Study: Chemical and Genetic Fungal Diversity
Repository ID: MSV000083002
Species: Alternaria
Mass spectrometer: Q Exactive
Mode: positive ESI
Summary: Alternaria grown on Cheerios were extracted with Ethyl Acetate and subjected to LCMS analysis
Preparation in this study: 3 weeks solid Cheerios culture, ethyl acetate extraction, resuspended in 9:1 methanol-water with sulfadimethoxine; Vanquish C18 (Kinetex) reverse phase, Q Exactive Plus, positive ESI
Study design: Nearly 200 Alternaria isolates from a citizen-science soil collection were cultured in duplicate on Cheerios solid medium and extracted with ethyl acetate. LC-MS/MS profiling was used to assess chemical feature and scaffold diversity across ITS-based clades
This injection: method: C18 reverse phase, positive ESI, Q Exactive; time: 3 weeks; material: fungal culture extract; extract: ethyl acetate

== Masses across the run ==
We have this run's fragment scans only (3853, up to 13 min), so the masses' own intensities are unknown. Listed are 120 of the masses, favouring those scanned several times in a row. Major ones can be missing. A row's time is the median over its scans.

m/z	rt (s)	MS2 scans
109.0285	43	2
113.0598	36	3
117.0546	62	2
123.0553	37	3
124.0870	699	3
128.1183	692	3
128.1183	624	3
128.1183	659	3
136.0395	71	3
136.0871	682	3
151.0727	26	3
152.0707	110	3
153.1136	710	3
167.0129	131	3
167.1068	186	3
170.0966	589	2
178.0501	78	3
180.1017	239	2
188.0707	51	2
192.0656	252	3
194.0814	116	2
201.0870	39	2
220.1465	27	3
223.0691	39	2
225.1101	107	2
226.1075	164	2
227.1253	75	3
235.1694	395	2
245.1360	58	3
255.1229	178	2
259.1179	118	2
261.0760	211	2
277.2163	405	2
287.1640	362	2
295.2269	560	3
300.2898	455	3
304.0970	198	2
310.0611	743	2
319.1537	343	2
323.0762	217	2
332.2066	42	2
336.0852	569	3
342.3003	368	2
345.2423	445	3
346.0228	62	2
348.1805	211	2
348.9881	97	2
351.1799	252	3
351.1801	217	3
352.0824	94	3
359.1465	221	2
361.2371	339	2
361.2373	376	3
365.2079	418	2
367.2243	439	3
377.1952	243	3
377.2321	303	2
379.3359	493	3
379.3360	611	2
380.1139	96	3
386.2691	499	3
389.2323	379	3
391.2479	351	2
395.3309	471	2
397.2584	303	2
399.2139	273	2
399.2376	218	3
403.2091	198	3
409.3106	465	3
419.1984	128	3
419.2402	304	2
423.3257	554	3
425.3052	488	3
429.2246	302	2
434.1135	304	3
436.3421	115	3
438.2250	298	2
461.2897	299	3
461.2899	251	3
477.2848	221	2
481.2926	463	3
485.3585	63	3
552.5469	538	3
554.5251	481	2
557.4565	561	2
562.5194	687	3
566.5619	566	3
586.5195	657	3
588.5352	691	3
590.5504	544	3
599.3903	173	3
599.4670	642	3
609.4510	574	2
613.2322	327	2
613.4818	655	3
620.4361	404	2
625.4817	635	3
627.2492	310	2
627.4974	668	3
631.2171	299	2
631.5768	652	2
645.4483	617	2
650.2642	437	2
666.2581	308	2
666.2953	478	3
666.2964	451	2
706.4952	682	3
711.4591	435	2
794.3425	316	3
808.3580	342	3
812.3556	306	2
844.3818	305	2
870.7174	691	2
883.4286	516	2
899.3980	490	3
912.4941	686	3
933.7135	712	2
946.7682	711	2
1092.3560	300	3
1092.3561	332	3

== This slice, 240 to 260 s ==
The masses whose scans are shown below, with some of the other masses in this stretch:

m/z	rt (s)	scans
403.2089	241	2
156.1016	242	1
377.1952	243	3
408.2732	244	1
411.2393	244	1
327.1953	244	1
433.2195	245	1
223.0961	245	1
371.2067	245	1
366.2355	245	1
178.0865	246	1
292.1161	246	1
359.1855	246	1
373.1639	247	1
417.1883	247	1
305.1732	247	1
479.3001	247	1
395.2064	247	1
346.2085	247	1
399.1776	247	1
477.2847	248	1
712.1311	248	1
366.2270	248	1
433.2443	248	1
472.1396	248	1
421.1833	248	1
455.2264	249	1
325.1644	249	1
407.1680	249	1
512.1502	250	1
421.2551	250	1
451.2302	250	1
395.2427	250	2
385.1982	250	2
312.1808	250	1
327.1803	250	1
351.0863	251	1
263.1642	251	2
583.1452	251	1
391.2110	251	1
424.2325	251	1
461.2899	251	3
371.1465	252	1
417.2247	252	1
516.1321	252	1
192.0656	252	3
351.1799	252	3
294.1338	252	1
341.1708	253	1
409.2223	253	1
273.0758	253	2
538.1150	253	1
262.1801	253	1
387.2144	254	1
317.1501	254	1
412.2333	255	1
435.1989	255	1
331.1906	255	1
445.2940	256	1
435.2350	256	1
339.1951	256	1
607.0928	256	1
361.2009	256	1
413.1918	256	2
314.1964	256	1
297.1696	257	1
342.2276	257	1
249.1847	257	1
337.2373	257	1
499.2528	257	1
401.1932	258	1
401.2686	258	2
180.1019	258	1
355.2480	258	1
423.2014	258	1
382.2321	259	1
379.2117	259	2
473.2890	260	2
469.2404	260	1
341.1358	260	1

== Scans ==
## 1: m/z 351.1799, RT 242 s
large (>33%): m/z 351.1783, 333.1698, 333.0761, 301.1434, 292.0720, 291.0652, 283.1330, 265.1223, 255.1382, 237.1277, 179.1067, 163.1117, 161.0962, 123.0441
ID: Ion C19H27O6+, likely [M+H]+ of C19H26O6; structure open.
Peak assignments: 351.1783 C19H27O6+ precursor | 333.1698 C19H25O5+ (H2O lost) | 301.1434 C18H21O4+ | 283.1330 C18H19O3+ | 265.1223 C18H17O2+ | 255.1382 C17H19O2+ | 237.1277 C17H17O+ | 179.1067 C11H15O2+ (C8H12O4 lost) | 163.1117 C11H15O+ (C8H12O5 lost) | 161.0962 C11H13O+ (C8H14O5 lost) | 123.0441 C7H7O2+
Chance of each structure for C19H26O6 [M+H]+: 0.07 COC(=O)C(C)=CCCC(C)=CCC1(CC(=O)O)CC(=O)CCC1=O | 0.03 C=C(CCC(=O)O)C1CCC2(C)OC3=C(CC12)C(=O)C(OC)CC3O (in silico) | 0.90 other

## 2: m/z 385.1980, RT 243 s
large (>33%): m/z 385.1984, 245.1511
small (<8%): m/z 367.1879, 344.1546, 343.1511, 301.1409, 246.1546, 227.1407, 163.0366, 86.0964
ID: Ion C21H30NaO5+, likely [M+Na]+ of C21H30O5; structure open.
Peak assignments: 385.1984 C21H30NaO5+ precursor | 367.1879 C21H28NaO4+ (H2O lost) | 343.1511 C18H24NaO5+ (C3H6 lost) | 245.1511 C14H22NaO2+ (C7H8O3 lost) | 163.0366 C7H8NaO3+
Chance of each structure for C21H30O5 [M+Na]+: 0.09 Talarolutin A, CC1CC(=O)C2=C(O1)OC1(C)CCC3C(C)(C)C(O)CC(=O)C3(C)C1C2 | 0.06 CC1CC(=O)C2=C(O1)OC1(C)CCC3(O)C(C)(C)CCC(=O)C3(C)C1C2 | 0.85 other

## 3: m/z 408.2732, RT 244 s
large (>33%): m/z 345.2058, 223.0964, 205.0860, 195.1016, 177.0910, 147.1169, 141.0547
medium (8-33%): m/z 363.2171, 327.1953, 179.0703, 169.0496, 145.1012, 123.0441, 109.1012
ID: Ion C23H38NO5+, likely [M+NH4]+ of C23H34O5; structure open.
Peak assignments: 363.2171 C21H31O5+ (C2H7N lost) | 345.2058 C21H29O4+ | 327.1953 C21H27O3+ | 223.0964 C12H15O4+ (C11H23NO lost) | 205.0860 C12H13O3+ | 195.1016 C11H15O3+ | 179.0703 C10H11O3+ | 177.0910 C11H13O2+ | 169.0496 C8H9O4+ | 147.1169 C11H15+ | 145.1012 C11H13+ | 141.0547 C7H9O3+ | 123.0441 C7H7O2+ | 109.1012 C8H13+

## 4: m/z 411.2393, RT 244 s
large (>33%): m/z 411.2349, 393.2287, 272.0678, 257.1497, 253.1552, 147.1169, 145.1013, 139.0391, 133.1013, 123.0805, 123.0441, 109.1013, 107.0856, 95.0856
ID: Mass differences fit H2O to 393.2287. Small ions: 147.1169 C11H15+, 145.1013 C11H13+, 139.0391 C7H7O3+, 133.1013 C10H13+, 123.0805 C8H11O+, 123.0441 C7H7O2+, 109.1013 C8H13+, 107.0856 C8H11+, 95.0856 C7H11+.

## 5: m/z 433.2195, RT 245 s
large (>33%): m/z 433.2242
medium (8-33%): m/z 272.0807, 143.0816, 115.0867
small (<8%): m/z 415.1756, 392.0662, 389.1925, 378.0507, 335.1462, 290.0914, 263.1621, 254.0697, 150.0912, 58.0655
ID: Small ions: 150.0912 C9H12NO+, 143.0816 C6H11N2O2+, 115.0867 C5H11N2O+, 58.0655 C3H8N+.

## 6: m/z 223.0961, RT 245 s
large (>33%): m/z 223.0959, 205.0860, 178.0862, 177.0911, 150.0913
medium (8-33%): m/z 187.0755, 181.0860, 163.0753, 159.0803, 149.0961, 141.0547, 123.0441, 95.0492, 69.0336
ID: Ion C12H15O4+, likely [M+H]+ of C12H14O4; structure open.
Peak assignments: 223.0959 C12H15O4+ precursor | 205.0860 C12H13O3+ (H2O lost) | 187.0755 C12H11O2+ (2 H2O lost) | 181.0860 C10H13O3+ (C2H2O lost) | 177.0911 C11H13O2+ (CH2O2 lost) | 163.0753 C10H11O2+ (C2H4O2 lost) | 159.0803 C11H11O+ (CH2O2 + H2O lost) | 149.0961 C10H13O+ (C2H2O3 lost) | 141.0547 C7H9O3+ (C5H6O lost) | 123.0441 C7H7O2+ (C5H8O2 lost) | 95.0492 C6H7O+ (C6H8O3 lost) | 69.0336 C4H5O+ (C8H10O3 lost)

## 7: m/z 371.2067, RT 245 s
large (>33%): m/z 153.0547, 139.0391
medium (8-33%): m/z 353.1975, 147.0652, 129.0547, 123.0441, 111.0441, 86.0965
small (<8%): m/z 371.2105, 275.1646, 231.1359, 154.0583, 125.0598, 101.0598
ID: Likely metal adduct ion.

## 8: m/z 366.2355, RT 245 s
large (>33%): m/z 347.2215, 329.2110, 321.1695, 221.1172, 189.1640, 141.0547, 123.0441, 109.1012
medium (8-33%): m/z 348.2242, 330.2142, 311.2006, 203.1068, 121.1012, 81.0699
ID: Ion C21H33O5+, likely [M+H]+ of C21H32O5; structure open. What was isolated is the M+1 isotope of that ion.

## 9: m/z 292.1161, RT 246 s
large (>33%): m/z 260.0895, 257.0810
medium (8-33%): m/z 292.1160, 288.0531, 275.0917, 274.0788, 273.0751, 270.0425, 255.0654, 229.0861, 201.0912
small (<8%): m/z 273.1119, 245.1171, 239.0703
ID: Ion formula C13H19NNaO5+; adduct and structure open. A better scan would help confirm this.

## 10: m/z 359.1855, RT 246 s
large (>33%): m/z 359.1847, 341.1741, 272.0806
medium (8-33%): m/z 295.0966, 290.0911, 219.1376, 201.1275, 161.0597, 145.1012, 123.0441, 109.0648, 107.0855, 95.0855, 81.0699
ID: Ion formula C21H27O5+; adduct and structure open.
Peak assignments: 359.1847 C21H27O5+ precursor | 341.1741 C21H25O4+ (H2O lost) | 219.1376 C14H19O2+ (C7H8O3 lost) | 201.1275 C14H17O+ (C7H10O4 lost) | 161.0597 C10H9O2+ (C11H18O3 lost) | 145.1012 C11H13+ | 123.0441 C7H7O2+ | 109.0648 C7H9O+ | 107.0855 C8H11+ | 95.0855 C7H11+ | 81.0699 C6H9+

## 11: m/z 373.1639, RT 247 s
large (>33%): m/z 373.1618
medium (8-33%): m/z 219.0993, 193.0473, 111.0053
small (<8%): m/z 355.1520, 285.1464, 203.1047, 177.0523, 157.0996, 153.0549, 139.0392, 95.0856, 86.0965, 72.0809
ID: Small ions: 153.0549 C8H9O3+, 139.0392 C7H7O3+, 95.0856 C7H11+, 86.0965 C5H12N+, 72.0809 C4H10N+. Often a marker: 86.0965 (leucine or isoleucine immonium); isomers are possible.

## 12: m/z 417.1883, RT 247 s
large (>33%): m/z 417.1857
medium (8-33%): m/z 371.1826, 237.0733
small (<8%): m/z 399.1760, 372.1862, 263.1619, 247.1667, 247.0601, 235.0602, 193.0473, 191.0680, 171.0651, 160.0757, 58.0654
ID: Mass differences fit CH2O2 to 371.1826. Small ions: 58.0654 C3H8N+.

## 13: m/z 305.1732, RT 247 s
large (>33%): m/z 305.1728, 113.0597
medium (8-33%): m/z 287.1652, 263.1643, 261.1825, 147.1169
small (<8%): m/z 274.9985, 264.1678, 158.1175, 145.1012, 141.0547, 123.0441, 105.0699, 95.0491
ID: Mass differences fit CO2 to 261.1825. Small ions: 158.1175 C8H16NO2+, 147.1169 C11H15+, 145.1012 C11H13+, 141.0547 C7H9O3+, 123.0441 C7H7O2+, 113.0597 C6H9O2+, 105.0699 C8H9+, 95.0491 C6H7O+.

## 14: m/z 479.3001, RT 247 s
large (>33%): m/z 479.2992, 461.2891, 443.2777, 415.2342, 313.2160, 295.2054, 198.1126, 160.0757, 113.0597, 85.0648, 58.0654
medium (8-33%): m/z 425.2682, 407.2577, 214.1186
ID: Ion formula C27H43O7+; adduct and structure open. A better scan would help confirm this.

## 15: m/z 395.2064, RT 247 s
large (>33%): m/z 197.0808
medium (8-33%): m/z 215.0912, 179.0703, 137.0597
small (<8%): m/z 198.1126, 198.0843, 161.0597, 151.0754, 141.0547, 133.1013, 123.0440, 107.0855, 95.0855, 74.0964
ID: Ion C21H31O7+, likely [M+H]+ of C21H30O7; structure open. A better scan would help confirm this.
Peak assignments: 215.0912 C10H15O5+ (C11H16O2 lost) | 197.0808 C10H13O4+ (C11H18O3 lost) | 179.0703 C10H11O3+ | 161.0597 C10H9O2+ | 151.0754 C9H11O2+ | 137.0597 C8H9O2+
Chance of each structure for C21H30O7 [M+H]+: 0.24 Emerone C, Cc1oc(=O)c2c(c1C)OC1(C)C(C2)C(C)C(C)(O)OC1C(O)C(=O)C(C)C | 0.76 other

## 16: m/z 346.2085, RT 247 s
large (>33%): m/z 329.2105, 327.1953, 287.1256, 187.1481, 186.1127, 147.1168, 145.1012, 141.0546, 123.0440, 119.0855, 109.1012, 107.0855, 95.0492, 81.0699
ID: Small ions: 147.1168 C11H15+, 145.1012 C11H13+, 141.0546 C7H9O3+, 123.0440 C7H7O2+, 119.0855 C9H11+, 109.1012 C8H13+, 107.0855 C8H11+, 95.0492 C6H7O+, 81.0699 C6H9+.

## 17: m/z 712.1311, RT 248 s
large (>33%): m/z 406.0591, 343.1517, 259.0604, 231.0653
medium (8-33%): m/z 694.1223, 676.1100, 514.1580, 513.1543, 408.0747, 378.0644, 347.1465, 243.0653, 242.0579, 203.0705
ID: Mass differences fit H2O to 694.1223, 2 H2O to 676.1100.

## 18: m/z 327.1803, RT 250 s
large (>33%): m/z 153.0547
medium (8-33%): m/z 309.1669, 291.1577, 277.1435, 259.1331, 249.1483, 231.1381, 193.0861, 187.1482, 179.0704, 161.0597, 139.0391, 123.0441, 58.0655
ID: Ion C17H27O6+, likely [M+H]+ of C17H26O6; structure open.
Peak assignments: 277.1435 C16H21O4+ | 259.1331 C16H19O3+ | 249.1483 C15H21O3+ (C2H6O3 lost) | 231.1381 C15H19O2+ | 193.0861 C11H13O3+ (C6H14O3 lost) | 187.1482 C14H19+ (C3H8O6 lost) | 179.0704 C10H11O3+ (C7H16O3 lost) | 161.0597 C10H9O2+ | 153.0547 C8H9O3+ (C9H18O3 lost) | 139.0391 C7H7O3+ (C10H20O3 lost) | 123.0441 C7H7O2+

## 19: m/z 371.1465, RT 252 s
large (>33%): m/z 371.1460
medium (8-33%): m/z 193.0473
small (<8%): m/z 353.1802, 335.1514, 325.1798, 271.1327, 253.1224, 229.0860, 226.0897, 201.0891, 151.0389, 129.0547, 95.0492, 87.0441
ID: Ion C19H24NaO6+, likely [M+Na]+ of C19H24O6; structure open.
Peak assignments: 371.1460 C19H24NaO6+ precursor | 271.1327 C17H19O3+ (C2H5NaO3 lost) | 253.1224 C17H17O2+ | 229.0860 C14H13O3+ (C5H11NaO3 lost) | 201.0891 C11H14NaO2+ (C8H10O4 lost) | 193.0473 C8H10NaO4+ (C11H14O2 lost) | 151.0389 C8H7O3+ | 129.0547 C6H9O3+ | 95.0492 C6H7O+ | 87.0441 C4H7O2+

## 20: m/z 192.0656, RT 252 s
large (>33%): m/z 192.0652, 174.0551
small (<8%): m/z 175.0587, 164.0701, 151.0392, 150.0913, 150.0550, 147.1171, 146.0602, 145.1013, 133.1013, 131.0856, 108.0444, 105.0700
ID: Ion formula C10H10NO3+; adduct and structure open.
Peak assignments: 192.0652 C10H10NO3+ precursor | 174.0551 C10H8NO2+ (H2O lost) | 150.0550 C8H8NO2+ (C2H2O lost)

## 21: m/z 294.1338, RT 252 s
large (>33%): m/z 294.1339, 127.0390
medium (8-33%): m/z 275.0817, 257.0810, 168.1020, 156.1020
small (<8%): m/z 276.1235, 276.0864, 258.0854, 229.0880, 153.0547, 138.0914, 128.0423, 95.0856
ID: Ion C15H20NO5+, likely [M+H]+ of C15H19NO5; structure open.
Peak assignments: 294.1339 C15H20NO5+ precursor | 276.1235 C15H18NO4+ (H2O lost) | 168.1020 C9H14NO2+ (C6H6O3 lost) | 156.1020 C8H14NO2+ (C7H6O3 lost) | 153.0547 C8H9O3+ (C7H11NO2 lost) | 138.0914 C8H12NO+ (C7H8O4 lost) | 127.0390 C6H7O3+ (C9H13NO2 lost) | 95.0856 C7H11+ (C8H9NO5 lost)

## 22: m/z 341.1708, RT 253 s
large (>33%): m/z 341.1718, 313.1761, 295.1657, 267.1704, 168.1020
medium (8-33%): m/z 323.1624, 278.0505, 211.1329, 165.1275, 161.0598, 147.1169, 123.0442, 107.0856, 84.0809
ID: Ion formula C16H25N2O6+; adduct and structure open.
Peak assignments: 341.1718 C16H25N2O6+ precursor | 313.1761 C15H25N2O5+ (CO lost) | 295.1657 C15H23N2O4+ (CH2O2 lost) | 267.1704 C14H23N2O3+ (C2H2O3 lost) | 211.1329 C12H19O3+ (C4H6N2O3 lost) | 168.1020 C9H14NO2+ (C7H11NO4 lost) | 165.1275 C11H17O+ (C5H8N2O5 lost) | 161.0598 C10H9O2+ (C6H16N2O4 lost) | 147.1169 C11H15+ (C5H10N2O6 lost) | 123.0442 C7H7O2+ | 107.0856 C8H11+ | 84.0809 C5H10N+

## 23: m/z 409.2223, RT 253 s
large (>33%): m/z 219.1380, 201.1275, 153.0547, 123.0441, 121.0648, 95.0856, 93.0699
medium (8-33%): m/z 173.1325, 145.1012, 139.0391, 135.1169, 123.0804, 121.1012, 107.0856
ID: Ion C22H33O7+, likely [M+H]+ of C22H32O7; structure open.
Peak assignments: 219.1380 C14H19O2+ (C8H14O5 lost) | 201.1275 C14H17O+ | 173.1325 C13H17+ | 153.0547 C8H9O3+ | 145.1012 C11H13+ | 139.0391 C7H7O3+ | 135.1169 C10H15+ | 123.0804 C8H11O+ | 123.0441 C7H7O2+ | 121.0648 C8H9O+ | 107.0856 C8H11+ | 95.0856 C7H11+ | 93.0699 C7H9+

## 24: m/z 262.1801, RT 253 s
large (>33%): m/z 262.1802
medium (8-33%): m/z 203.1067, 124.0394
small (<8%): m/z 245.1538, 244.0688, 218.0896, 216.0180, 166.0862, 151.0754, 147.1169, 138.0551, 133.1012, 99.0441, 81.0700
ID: Ion formula C16H24NO2+; adduct and structure open.
Peak assignments: 262.1802 C16H24NO2+ precursor | 245.1538 C16H21O2+ (NH3 lost) | 203.1067 C13H15O2+ (C3H9N lost) | 166.0862 C9H12NO2+ (C7H12 lost) | 151.0754 C9H11O2+ (C7H13N lost) | 147.1169 C11H15+ (C5H9NO2 lost) | 133.1012 C10H13+ (C6H11NO2 lost) | 99.0441 C5H7O2+ (C11H17N lost) | 81.0700 C6H9+ (C10H15NO2 lost)

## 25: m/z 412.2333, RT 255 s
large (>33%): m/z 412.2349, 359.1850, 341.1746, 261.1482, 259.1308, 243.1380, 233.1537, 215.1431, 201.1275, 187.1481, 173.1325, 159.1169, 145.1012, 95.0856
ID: Ion formula C21H34NO7+; adduct and structure open.
Peak assignments: 412.2349 C21H34NO7+ precursor | 359.1850 C21H27O5+ (2 H2O + NH3 lost) | 341.1746 C21H25O4+ | 261.1482 C16H21O3+ (C5H13NO4 lost) | 233.1537 C15H21O2+ (C6H13NO5 lost) | 215.1431 C15H19O+ (C6H15NO6 lost) | 201.1275 C14H17O+ | 187.1481 C14H19+ | 173.1325 C13H17+ | 159.1169 C12H15+ | 145.1012 C11H13+ | 95.0856 C7H11+

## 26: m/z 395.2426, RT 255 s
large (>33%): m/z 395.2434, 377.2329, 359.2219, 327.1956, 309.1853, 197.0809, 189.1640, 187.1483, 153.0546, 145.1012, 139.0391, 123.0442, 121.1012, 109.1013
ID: Ion formula C22H35O6+; adduct and structure open.
Peak assignments: 395.2434 C22H35O6+ precursor | 377.2329 C22H33O5+ (H2O lost) | 359.2219 C22H31O4+ (2 H2O lost) | 327.1956 C21H27O3+ | 309.1853 C21H25O2+ | 197.0809 C10H13O4+ (C12H22O2 lost) | 189.1640 C14H21+ | 187.1483 C14H19+ | 153.0546 C8H9O3+ | 145.1012 C11H13+ | 139.0391 C7H7O3+ | 123.0442 C7H7O2+ | 109.1013 C8H13+

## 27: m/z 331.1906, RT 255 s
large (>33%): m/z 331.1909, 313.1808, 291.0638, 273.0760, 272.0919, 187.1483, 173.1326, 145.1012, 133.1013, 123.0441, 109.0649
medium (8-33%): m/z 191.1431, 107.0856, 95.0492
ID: Ion formula C20H27O4+; adduct and structure open.
Peak assignments: 331.1909 C20H27O4+ precursor | 313.1808 C20H25O3+ (H2O lost) | 191.1431 C13H19O+ (C7H8O3 lost) | 187.1483 C14H19+ (C6H8O4 lost) | 173.1326 C13H17+ (C7H10O4 lost) | 145.1012 C11H13+ (C9H14O4 lost) | 133.1013 C10H13+ (C10H14O4 lost) | 123.0441 C7H7O2+ | 109.0649 C7H9O+ | 107.0856 C8H11+ | 95.0492 C6H7O+

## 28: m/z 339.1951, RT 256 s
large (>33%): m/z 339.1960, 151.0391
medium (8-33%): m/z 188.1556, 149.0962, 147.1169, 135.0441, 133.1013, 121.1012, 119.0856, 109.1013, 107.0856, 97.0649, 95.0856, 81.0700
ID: Ion formula C22H27O3+; adduct and structure open.
Peak assignments: 339.1960 C22H27O3+ precursor | 188.1556 C14H20+• | 151.0391 C8H7O3+ (C14H20 lost) | 149.0962 C10H13O+ (C12H14O2 lost) | 147.1169 C11H15+ (C11H12O3 lost) | 135.0441 C8H7O2+ | 133.1013 C10H13+ | 119.0856 C9H11+ | 109.1013 C8H13+ | 107.0856 C8H11+ | 97.0649 C6H9O+ | 95.0856 C7H11+ | 81.0700 C6H9+

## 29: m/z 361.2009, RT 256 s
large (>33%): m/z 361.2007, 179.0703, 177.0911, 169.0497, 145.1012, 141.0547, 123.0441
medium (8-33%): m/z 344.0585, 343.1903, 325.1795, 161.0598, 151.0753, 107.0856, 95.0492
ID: Ion formula C21H29O5+; adduct and structure open.
Peak assignments: 361.2007 C21H29O5+ precursor | 343.1903 C21H27O4+ (H2O lost) | 325.1795 C21H25O3+ (2 H2O lost) | 179.0703 C10H11O3+ (C11H18O2 lost) | 177.0911 C11H13O2+ (C10H16O3 lost) | 169.0497 C8H9O4+ (C13H20O lost) | 161.0598 C10H9O2+ | 151.0753 C9H11O2+ | 145.1012 C11H13+ | 141.0547 C7H9O3+ | 123.0441 C7H7O2+ | 107.0856 C8H11+ | 95.0492 C6H7O+

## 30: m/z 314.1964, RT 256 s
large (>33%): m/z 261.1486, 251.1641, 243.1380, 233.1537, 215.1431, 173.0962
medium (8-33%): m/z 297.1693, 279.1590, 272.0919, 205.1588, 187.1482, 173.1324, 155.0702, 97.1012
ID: Ion formula C16H28NO5+; adduct and structure open.
Peak assignments: 297.1693 C16H25O5+ (NH3 lost) | 279.1590 C16H23O4+ (H2O + NH3 lost) | 261.1486 C16H21O3+ (2 H2O + NH3 lost) | 251.1641 C15H23O3+ (CH5NO2 lost) | 243.1380 C16H19O2+ | 233.1537 C15H21O2+ | 215.1431 C15H19O+ | 205.1588 C14H21O+ (C2H7NO4 lost) | 187.1482 C14H19+ | 173.1324 C13H17+ | 155.0702 C8H11O3+ (C8H17NO2 lost) | 97.1012 C7H13+

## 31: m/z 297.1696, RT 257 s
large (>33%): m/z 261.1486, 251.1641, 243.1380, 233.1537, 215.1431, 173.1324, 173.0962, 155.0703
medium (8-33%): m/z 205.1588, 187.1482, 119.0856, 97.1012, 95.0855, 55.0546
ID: Ion formula C16H25O5+; adduct and structure open.
Peak assignments: 261.1486 C16H21O3+ (2 H2O lost) | 251.1641 C15H23O3+ (CH2O2 lost) | 243.1380 C16H19O2+ (3 H2O lost) | 233.1537 C15H21O2+ (CH2O2 + H2O lost) | 215.1431 C15H19O+ | 205.1588 C14H21O+ (C2H4O4 lost) | 187.1482 C14H19+ (C2H6O5 lost) | 173.1324 C13H17+ (C3H8O5 lost) | 155.0703 C8H11O3+ (C8H14O2 lost) | 119.0856 C9H11+ (C7H14O5 lost) | 97.1012 C7H13+ | 95.0855 C7H11+ | 55.0546 C4H7+

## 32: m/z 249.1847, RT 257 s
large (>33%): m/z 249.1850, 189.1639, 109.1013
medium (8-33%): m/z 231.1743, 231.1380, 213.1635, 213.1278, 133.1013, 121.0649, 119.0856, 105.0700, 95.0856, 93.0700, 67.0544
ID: Ion formula C16H25O2+; adduct and structure open.
Peak assignments: 249.1850 C16H25O2+ precursor | 231.1743 C16H23O+ (H2O lost) | 213.1635 C16H21+ (2 H2O lost) | 189.1639 C14H21+ (C2H4O2 lost) | 133.1013 C10H13+ (C6H12O2 lost) | 121.0649 C8H9O+ (C8H16O lost) | 119.0856 C9H11+ (C7H14O2 lost) | 109.1013 C8H13+ (C8H12O2 lost) | 105.0700 C8H9+ (C8H16O2 lost) | 95.0856 C7H11+ (C9H14O2 lost) | 93.0700 C7H9+ (C9H16O2 lost) | 67.0544 C5H7+ (C11H18O2 lost)

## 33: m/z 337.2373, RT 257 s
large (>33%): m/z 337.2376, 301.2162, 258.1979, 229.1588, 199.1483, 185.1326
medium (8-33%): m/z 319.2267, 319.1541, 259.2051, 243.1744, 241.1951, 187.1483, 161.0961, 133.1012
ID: Ion C20H33O4+, likely [M+H]+ of C20H32O4; structure open.
Peak assignments: 337.2376 C20H33O4+ precursor | 319.2267 C20H31O3+ (H2O lost) | 301.2162 C20H29O2+ (2 H2O lost) | 259.2051 C18H27O+ (C2H6O3 lost) | 258.1979 C18H26O+• | 243.1744 C17H23O+ | 241.1951 C18H25+ | 187.1483 C14H19+ (C6H14O4 lost) | 185.1326 C14H17+ | 161.0961 C11H13O+ (C9H20O3 lost) | 133.1012 C10H13+

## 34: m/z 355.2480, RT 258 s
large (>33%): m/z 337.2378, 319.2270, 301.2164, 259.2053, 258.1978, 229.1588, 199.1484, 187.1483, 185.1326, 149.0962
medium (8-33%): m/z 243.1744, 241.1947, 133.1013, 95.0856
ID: Ion C20H35O5+, likely [M+H]+ of C20H34O5; structure open. Likely class: Prenol lipids.
Peak assignments: 337.2378 C20H33O4+ (H2O lost) | 319.2270 C20H31O3+ (2 H2O lost) | 301.2164 C20H29O2+ (3 H2O lost) | 259.2053 C18H27O+ | 258.1978 C18H26O+• | 243.1744 C17H23O+ | 241.1947 C18H25+ | 187.1483 C14H19+ | 185.1326 C14H17+ | 149.0962 C10H13O+ | 133.1013 C10H13+ | 95.0856 C7H11+

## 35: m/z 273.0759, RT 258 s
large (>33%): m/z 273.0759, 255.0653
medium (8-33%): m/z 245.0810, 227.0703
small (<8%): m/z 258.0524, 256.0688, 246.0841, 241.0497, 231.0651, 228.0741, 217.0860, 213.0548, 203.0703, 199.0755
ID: Ion formula C15H13O5+; adduct and structure open.
Peak assignments: 273.0759 C15H13O5+ precursor | 255.0653 C15H11O4+ (H2O lost) | 245.0810 C14H13O4+ (CO lost) | 231.0651 C13H11O4+ (C2H2O lost) | 227.0703 C14H11O3+ (CH2O2 lost) | 217.0860 C13H13O3+ (C2O2 lost) | 199.0755 C13H11O2+ (C2H2O3 lost)

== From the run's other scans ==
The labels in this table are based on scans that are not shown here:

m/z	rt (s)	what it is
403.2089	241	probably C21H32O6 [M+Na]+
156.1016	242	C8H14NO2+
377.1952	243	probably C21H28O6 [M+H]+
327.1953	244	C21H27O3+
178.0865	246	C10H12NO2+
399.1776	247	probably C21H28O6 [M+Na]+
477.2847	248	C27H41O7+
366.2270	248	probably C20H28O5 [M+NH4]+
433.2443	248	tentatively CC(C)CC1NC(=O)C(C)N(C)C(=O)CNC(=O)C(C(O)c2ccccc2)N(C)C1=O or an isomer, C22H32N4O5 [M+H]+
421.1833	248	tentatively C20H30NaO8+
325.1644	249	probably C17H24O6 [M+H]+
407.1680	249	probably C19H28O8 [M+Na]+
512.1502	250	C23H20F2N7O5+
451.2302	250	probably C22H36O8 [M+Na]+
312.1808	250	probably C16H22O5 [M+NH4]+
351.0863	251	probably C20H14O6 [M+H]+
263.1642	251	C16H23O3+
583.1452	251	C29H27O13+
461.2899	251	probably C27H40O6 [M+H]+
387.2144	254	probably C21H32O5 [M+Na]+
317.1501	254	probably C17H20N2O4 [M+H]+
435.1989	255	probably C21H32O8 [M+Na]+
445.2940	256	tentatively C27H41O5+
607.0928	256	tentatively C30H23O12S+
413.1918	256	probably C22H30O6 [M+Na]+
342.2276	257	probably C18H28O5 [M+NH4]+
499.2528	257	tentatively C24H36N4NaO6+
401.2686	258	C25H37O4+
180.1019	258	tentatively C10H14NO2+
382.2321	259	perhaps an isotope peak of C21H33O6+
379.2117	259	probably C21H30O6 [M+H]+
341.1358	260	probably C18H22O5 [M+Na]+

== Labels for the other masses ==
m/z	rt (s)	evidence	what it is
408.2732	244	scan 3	probably C23H34O5 [M+NH4]+
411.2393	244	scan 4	unknown
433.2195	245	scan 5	unknown
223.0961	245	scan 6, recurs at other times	probably C12H14O4 [M+H]+ (perhaps background, or a peak's tail)
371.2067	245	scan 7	probably a metal adduct ion
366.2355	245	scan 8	perhaps an isotope peak of C21H33O5+
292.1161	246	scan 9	probably C13H19NNaO5+
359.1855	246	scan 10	C21H27O5+
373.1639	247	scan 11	unknown
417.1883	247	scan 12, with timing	probably [M+Na]+ of the molecule that gives 395.2064 (C21H30O7)
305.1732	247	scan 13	unknown
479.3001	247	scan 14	probably C27H43O7+
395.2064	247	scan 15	probably C21H30O7 [M+H]+
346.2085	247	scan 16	unknown
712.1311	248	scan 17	unknown
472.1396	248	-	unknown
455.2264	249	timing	probably [M+Na]+ of the molecule that gives 433.2443 (C22H32N4O5)
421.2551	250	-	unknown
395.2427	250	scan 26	C22H35O6+
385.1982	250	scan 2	probably C21H30O5 [M+Na]+
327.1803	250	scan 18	probably C17H26O6 [M+H]+
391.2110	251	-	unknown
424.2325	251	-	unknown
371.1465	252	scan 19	probably C19H24O6 [M+Na]+
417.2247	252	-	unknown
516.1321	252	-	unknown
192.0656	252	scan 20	C10H10NO3+
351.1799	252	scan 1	probably C19H26O6 [M+H]+
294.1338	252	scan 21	probably C15H19NO5 [M+H]+
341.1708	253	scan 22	C16H25N2O6+
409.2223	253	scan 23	probably C22H32O7 [M+H]+
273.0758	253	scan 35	C15H13O5+
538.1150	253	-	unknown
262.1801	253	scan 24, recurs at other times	C16H24NO2+ (perhaps background, or a peak's tail)
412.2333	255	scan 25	C21H34NO7+
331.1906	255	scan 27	C20H27O4+
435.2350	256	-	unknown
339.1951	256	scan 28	C22H27O3+
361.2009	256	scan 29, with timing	probably [M+H-H2O]+ of the molecule that gives 379.2117 (C21H30O6)
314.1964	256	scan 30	C16H28NO5+
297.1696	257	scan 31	C16H25O5+
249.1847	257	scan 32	C16H25O2+
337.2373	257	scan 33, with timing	probably [M+H-H2O]+ of the molecule that gives 355.2480 (C20H34O5)
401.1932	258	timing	probably [M+Na]+ of the molecule that gives 379.2117 (C21H30O6)
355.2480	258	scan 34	probably C20H34O5 [M+H]+
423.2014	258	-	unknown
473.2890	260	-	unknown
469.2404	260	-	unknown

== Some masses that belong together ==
- At 247 s, 2 masses probably come from one molecule, C21H30O7: 395.2064 [M+H]+ and 417.1883 [M+Na]+.
- At 248 s, 2 masses probably come from one molecule, tentatively CC(C)CC1NC(=O)C(C)N(C)C(=O)CNC(=O)C(C(O)c2ccccc2)N(C)C1=O or an isomer (C22H32N4O5): 433.2443 [M+H]+ and 455.2264 [M+Na]+.
- At 258 s, 2 masses probably come from one molecule, C20H34O5: 355.2480 [M+H]+ and 337.2373 [M+H-H2O]+.
- At 259 s, 3 masses probably come from one molecule, C21H30O6: 379.2117 [M+H]+, 401.1932 [M+Na]+ and 361.2009 [M+H-H2O]+.